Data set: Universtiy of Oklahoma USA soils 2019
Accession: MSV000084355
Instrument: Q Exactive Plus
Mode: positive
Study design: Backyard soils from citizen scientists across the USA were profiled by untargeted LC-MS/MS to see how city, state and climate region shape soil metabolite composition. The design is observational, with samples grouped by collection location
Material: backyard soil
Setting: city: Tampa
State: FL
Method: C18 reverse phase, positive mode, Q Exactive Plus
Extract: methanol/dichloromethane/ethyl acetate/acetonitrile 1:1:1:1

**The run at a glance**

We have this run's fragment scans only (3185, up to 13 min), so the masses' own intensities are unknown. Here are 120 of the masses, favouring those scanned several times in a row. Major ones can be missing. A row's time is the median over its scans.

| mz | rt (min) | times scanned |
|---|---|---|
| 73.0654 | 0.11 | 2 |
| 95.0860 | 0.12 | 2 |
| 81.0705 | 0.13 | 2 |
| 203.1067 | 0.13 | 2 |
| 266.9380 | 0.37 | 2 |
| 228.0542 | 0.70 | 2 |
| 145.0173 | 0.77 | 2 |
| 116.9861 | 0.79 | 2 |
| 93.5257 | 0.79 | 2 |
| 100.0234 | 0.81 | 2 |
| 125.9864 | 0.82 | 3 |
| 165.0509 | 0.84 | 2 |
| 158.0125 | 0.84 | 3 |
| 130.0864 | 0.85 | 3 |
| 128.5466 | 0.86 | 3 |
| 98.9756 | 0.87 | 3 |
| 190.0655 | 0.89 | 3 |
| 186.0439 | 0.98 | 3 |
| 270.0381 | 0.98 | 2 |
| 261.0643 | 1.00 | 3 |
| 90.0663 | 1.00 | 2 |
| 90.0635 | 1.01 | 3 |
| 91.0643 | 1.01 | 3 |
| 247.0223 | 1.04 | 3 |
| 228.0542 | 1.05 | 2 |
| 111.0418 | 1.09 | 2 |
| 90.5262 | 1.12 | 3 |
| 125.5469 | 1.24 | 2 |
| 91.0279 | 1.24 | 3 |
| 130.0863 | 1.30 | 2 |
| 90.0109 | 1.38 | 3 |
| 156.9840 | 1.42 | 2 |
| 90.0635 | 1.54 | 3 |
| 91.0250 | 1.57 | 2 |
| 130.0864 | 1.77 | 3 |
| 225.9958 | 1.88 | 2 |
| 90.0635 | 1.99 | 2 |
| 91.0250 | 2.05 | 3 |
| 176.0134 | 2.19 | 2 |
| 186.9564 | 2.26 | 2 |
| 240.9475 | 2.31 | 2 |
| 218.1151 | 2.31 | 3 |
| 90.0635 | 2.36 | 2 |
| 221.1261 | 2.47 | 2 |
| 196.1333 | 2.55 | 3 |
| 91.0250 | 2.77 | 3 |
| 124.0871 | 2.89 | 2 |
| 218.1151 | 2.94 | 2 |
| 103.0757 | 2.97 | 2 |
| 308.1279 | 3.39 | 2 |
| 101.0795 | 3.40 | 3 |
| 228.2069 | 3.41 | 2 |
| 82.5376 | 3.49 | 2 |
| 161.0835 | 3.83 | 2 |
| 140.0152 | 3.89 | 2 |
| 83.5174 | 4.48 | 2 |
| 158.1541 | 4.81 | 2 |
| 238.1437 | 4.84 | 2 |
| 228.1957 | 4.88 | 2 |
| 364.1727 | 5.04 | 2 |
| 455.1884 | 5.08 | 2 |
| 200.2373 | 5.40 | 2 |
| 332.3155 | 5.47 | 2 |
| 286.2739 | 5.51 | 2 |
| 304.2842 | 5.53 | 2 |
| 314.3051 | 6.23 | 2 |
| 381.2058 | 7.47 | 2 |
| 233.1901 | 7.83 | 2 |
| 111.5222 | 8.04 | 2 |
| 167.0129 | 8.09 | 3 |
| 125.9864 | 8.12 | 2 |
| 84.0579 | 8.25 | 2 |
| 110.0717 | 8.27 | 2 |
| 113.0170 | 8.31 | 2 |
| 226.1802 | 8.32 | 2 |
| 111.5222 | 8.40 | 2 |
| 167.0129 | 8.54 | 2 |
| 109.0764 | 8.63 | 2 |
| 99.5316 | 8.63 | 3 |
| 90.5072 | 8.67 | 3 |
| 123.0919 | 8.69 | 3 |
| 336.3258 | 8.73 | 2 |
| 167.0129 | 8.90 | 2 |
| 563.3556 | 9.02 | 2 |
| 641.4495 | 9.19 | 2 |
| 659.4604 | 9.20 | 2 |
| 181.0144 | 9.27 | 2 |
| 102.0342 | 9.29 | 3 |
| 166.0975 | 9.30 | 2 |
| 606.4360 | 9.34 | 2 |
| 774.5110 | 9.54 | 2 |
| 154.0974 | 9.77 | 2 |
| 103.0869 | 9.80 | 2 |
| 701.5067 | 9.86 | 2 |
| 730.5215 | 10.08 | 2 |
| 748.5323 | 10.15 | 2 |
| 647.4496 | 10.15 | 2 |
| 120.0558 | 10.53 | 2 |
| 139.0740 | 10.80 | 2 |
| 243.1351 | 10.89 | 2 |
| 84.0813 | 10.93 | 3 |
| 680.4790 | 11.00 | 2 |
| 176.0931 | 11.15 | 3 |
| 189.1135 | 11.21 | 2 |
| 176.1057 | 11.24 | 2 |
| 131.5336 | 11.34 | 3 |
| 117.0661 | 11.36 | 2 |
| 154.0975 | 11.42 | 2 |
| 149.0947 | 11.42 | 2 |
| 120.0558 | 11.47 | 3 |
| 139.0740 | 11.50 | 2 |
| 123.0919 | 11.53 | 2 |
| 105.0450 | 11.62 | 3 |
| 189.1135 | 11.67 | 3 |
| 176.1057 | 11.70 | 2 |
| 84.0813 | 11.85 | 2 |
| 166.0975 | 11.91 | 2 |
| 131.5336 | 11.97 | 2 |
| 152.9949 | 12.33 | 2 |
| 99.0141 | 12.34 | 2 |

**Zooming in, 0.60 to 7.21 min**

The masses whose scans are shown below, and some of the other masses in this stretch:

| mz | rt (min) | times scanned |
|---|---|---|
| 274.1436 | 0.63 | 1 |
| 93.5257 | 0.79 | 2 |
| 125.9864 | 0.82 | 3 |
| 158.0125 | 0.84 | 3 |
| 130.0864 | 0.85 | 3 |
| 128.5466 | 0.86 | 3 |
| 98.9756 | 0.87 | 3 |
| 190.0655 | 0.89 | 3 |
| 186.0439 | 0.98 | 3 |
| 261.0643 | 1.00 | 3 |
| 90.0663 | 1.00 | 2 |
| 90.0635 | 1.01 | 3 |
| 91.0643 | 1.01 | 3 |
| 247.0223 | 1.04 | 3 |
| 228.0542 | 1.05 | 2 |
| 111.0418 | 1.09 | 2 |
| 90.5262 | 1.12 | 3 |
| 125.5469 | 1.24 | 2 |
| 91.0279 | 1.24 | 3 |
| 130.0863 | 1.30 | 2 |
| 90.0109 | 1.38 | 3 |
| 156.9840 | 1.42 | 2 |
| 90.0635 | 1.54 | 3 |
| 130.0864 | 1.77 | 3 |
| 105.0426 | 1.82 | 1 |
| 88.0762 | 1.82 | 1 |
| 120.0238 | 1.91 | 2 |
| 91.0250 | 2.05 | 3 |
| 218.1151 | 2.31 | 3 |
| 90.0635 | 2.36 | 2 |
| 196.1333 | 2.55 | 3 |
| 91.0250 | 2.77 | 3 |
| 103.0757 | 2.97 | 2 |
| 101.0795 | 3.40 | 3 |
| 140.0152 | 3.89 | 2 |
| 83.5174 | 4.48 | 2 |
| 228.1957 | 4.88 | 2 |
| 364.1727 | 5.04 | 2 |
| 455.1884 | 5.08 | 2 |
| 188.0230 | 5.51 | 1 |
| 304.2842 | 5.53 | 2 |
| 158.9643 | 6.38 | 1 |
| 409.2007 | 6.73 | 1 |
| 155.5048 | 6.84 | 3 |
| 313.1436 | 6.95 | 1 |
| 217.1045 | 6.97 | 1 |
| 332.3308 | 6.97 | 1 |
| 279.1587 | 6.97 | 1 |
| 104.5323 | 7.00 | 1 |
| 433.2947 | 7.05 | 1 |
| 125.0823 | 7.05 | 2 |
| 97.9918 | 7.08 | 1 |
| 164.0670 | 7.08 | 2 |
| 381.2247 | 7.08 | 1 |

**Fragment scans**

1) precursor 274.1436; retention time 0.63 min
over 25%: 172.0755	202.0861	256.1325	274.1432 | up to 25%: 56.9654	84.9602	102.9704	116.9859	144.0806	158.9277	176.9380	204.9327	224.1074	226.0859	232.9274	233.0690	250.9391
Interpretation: Ion formula probably C16H20NO3+. This spectrum alone may not be enough to confirm it.
Fragment ions: 274.1432 C16H20NO3+ precursor | 256.1325 C16H18NO2+ loss of H2O | 226.0859 C14H12NO2+ | 224.1074 C15H14NO+ | 202.0861 C12H12NO2+ loss of C4H8O | 172.0755 C11H10NO+ | 144.0806 C10H10N+

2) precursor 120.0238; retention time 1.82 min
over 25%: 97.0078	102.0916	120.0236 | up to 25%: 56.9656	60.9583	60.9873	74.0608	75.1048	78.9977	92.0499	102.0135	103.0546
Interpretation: Formula: undetermined. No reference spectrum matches.

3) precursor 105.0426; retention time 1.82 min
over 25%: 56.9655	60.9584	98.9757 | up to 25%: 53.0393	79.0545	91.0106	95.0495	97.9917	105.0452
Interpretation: Low-mass fragments fit 53.0393 C4H5+. Formula: undetermined. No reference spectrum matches.

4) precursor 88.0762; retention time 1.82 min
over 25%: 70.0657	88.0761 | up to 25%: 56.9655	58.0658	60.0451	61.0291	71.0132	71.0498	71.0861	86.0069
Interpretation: Ion C4H10NO+, likely [M+H]+ of C4H9NO; structure open.
Fragment ions: 88.0761 C4H10NO+ precursor | 71.0498 C4H7O+ loss of NH3 | 70.0657 C4H8N+ loss of H2O | 60.0451 C2H6NO+ loss of C2H4 | 58.0658 C3H8N+ loss of CH2O
Ranked candidates for C4H9NO [M+H]+: 1-ethylaziridin-2-ol, CCN1CC1O, p=5% | 1-(ethylamino)ethenol, C=C(O)NCC, p=4% | 2-methylazetidin-2-ol, CC1(O)CCN1, p=4% | 2-aminobut-3-en-2-ol, C=CC(C)(N)O, p=3% | something else, p=84%

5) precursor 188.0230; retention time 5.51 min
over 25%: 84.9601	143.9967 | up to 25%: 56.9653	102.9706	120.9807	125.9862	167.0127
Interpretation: Reads as inorganic or metal-containing ion.

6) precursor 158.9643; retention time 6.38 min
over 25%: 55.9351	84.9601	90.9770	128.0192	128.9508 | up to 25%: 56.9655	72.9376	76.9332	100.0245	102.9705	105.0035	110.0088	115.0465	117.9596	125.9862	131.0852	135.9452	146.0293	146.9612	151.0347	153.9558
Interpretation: Reads as salt cluster ion.

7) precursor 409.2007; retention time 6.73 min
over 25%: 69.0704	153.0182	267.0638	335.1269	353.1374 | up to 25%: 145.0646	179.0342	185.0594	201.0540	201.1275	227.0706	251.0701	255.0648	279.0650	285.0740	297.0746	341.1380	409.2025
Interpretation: Tentatively Abyssinone V, CC(C)=CCc1cc(C2CC(=O)c3c(O)cc(O)cc3O2)cc(CC=C(C)C)c1O or a related isomer (C25H28O5, [M+H]+).
Fragment ions: 409.2025 C25H29O5+ precursor | 353.1374 C21H21O5+ loss of C4H8 | 341.1380 C20H21O5+ loss of C5H8 | 335.1269 C21H19O4+ loss of C4H10O | 279.0650 C17H11O4+ | 255.0648 C15H11O4+ | 251.0701 C16H11O3+ | 227.0706 C14H11O3+ | 201.1275 C14H17O+ | 201.0540 C12H9O3+ | 185.0594 C12H9O2+ | 179.0342 C9H7O4+ | 153.0182 C7H5O4+ | 145.0646 C10H9O+ | 69.0704 C5H9+
Ranked candidates for C25H28O5 [M+H]+: Abyssinone V, CC(C)=CCc1cc(C2CC(=O)c3c(O)cc(O)cc3O2)cc(CC=C(C)C)c1O, p=36% | CC(C)=CCc1cc(C2CC(=O)c3c(O)cc(O)cc3O2)cc2c1OC(C)(C)CC2, p=5% | something else, p=59%

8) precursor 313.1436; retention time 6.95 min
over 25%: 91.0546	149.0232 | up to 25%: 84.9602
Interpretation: Likely Benzyl butyl phthalate, CCCCOC(=O)c1ccccc1C(=O)OCc1ccccc1 or a close isomer (C19H20O4, [M+H]+). Class: Benzene and substituted derivatives.
Fragment ions: 149.0232 C8H5O3+ | 91.0546 C7H7+

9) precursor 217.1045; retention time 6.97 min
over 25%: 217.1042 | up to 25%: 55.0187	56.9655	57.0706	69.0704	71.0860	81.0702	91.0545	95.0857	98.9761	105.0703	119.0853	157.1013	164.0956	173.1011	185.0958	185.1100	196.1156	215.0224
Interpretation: Low-mass fragments fit 157.1013 C12H13+, 119.0853 C9H11+, 105.0703 C8H9+, 91.0545 C7H7+, 81.0702 C6H9+, 71.0860 C5H11+, 57.0706 C4H9+. Commonly read as 91.0545 (benzyl or tropylium), though other structures fit. Formula: undetermined. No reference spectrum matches.

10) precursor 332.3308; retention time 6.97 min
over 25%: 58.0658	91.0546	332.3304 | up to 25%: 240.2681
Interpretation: Likely Benzyl-dimethyl-tetradecylammonium, CCCCCCCCCCCCCC[N+](C)(C)Cc1ccccc1 or a close isomer (C23H42N, [M]+). Class: Benzene and substituted derivatives.
Fragment ions: 332.3304 C23H42N+ precursor | 240.2681 C16H34N+ loss of C7H8 | 91.0546 C7H7+ | 58.0658 C3H8N+

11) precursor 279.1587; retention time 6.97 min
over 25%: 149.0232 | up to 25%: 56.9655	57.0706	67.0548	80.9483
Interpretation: Tentatively Dibutyl phthalate, CCCCOC(=O)c1ccccc1C(=O)OCCCC or a related isomer (C16H22O4, [M+H]+).
Fragment ions: 149.0232 C8H5O3+ | 67.0548 C5H7+ | 57.0706 C4H9+

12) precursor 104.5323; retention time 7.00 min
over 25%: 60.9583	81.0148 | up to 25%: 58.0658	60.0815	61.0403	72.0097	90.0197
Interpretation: Formula: undetermined. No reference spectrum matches.

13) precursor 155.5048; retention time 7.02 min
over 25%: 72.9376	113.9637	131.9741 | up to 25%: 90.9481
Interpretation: Reads as inorganic or metal-containing ion.

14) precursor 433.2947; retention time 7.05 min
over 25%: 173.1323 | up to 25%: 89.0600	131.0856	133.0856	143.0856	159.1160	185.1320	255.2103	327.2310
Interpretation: [M+H]+ of C26H40O5; best candidate, uncertain: CC(C)c1ccc2c(c1)CCC1C(C)(C(=O)OCCOCCOCCO)CCCC21C.
Fragment ions: 327.2310 C22H31O2+ | 255.2103 C19H27+ | 185.1320 C14H17+ | 173.1323 C13H17+ | 143.0856 C11H11+ | 131.0856 C10H11+
Ranked candidates for C26H40O5 [M+H]+: CC(C)c1ccc2c(c1)CCC1C(C)(C(=O)OCCOCCOCCO)CCCC21C, p=69% | something else, p=31%

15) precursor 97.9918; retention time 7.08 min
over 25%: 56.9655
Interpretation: Reads as inorganic or metal-containing ion. This scan alone may not settle the call.

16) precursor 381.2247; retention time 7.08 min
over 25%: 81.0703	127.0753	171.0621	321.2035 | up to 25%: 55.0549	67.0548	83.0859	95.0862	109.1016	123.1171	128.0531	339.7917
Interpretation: Neutral losses: C2H4O2 to 321.2035. Low-mass fragments fit 123.1171 C9H15+, 109.1016 C8H13+, 95.0862 C7H11+, 83.0859 C6H11+, 81.0703 C6H9+, 67.0548 C5H7+, 55.0549 C4H7+. Candidate ion formulas, none certain: C19H34NaO6+ 0.08. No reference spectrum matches.

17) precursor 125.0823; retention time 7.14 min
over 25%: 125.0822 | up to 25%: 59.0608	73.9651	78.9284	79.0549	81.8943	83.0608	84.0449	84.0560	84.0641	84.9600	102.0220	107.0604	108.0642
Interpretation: Low-mass fragments fit 84.0449 C4H6NO+, 83.0608 C4H7N2+, 79.0549 C6H7+. Commonly read as 84.0449 (glutamate or glutamine fragment), though other structures fit. Formula: undetermined. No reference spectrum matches.

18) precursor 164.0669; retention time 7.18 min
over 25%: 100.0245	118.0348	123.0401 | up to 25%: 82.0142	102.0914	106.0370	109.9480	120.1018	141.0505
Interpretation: Reads as magnesium adduct ion (MgC6H10N3O+).

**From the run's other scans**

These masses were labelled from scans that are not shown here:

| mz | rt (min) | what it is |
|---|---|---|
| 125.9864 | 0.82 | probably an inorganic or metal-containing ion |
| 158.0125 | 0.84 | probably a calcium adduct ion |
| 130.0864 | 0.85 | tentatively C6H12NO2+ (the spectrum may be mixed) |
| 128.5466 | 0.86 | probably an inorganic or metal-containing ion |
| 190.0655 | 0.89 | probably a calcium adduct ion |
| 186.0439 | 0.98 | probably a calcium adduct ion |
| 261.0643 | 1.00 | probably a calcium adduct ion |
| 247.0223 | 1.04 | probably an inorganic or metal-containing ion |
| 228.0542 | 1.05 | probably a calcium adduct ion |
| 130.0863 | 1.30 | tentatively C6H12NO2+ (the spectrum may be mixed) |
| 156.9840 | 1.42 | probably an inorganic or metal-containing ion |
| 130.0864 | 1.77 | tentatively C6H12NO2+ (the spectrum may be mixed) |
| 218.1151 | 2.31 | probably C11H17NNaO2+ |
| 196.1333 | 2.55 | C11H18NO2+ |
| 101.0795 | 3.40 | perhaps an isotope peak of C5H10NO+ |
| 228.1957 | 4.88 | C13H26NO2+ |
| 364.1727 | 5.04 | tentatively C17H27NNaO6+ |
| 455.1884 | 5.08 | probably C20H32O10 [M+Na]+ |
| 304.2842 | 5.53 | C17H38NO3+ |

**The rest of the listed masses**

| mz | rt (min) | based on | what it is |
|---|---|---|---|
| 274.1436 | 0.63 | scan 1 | tentatively C16H20NO3+ |
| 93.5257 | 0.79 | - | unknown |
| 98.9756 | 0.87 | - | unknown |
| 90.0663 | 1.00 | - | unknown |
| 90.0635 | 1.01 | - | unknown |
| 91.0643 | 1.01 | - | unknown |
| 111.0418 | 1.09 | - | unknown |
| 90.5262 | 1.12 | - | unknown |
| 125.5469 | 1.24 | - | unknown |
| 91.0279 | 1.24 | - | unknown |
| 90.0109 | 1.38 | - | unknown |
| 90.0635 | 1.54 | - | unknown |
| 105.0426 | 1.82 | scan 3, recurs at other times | unknown (perhaps background, or a peak's tail) |
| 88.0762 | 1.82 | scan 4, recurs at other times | probably C4H9NO [M+H]+ (perhaps background, or a peak's tail) |
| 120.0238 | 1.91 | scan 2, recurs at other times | unknown (perhaps background, or a peak's tail) |
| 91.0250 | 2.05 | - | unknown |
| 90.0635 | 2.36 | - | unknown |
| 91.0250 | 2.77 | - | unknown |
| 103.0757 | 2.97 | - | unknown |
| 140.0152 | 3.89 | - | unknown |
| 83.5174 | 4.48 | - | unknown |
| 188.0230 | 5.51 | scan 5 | probably an inorganic or metal-containing ion |
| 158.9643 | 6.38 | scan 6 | probably a salt cluster ion |
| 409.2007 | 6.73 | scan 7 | tentatively Abyssinone V or an isomer, C25H28O5 [M+H]+ |
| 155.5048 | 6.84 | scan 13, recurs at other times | probably an inorganic or metal-containing ion (perhaps background, or a peak's tail) |
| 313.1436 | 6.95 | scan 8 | likely Benzyl butyl phthalate or an isomer, C19H20O4 [M+H]+, usually a lab contaminant |
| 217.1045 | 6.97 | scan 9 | unknown |
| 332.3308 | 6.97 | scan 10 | likely Benzyl-dimethyl-tetradecylammonium or an isomer, C23H42N [M]+, usually a lab contaminant |
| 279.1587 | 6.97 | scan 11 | tentatively Dibutyl phthalate or an isomer, C16H22O4 [M+H]+, usually a lab contaminant |
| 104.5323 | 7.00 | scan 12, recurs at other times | unknown (perhaps background, or a peak's tail) |
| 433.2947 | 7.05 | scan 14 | tentatively CC(C)c1ccc2c(c1)CCC1C(C)(C(=O)OCCOCCOCCO)CCCC21C, C26H40O5 [M+H]+, usually a lab contaminant |
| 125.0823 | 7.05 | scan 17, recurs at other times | unknown (perhaps background, or a peak's tail) |
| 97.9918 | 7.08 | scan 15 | probably an inorganic or metal-containing ion |
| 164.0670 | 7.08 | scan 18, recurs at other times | probably a magnesium adduct ion (perhaps background, or a peak's tail) |
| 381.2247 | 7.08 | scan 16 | unknown |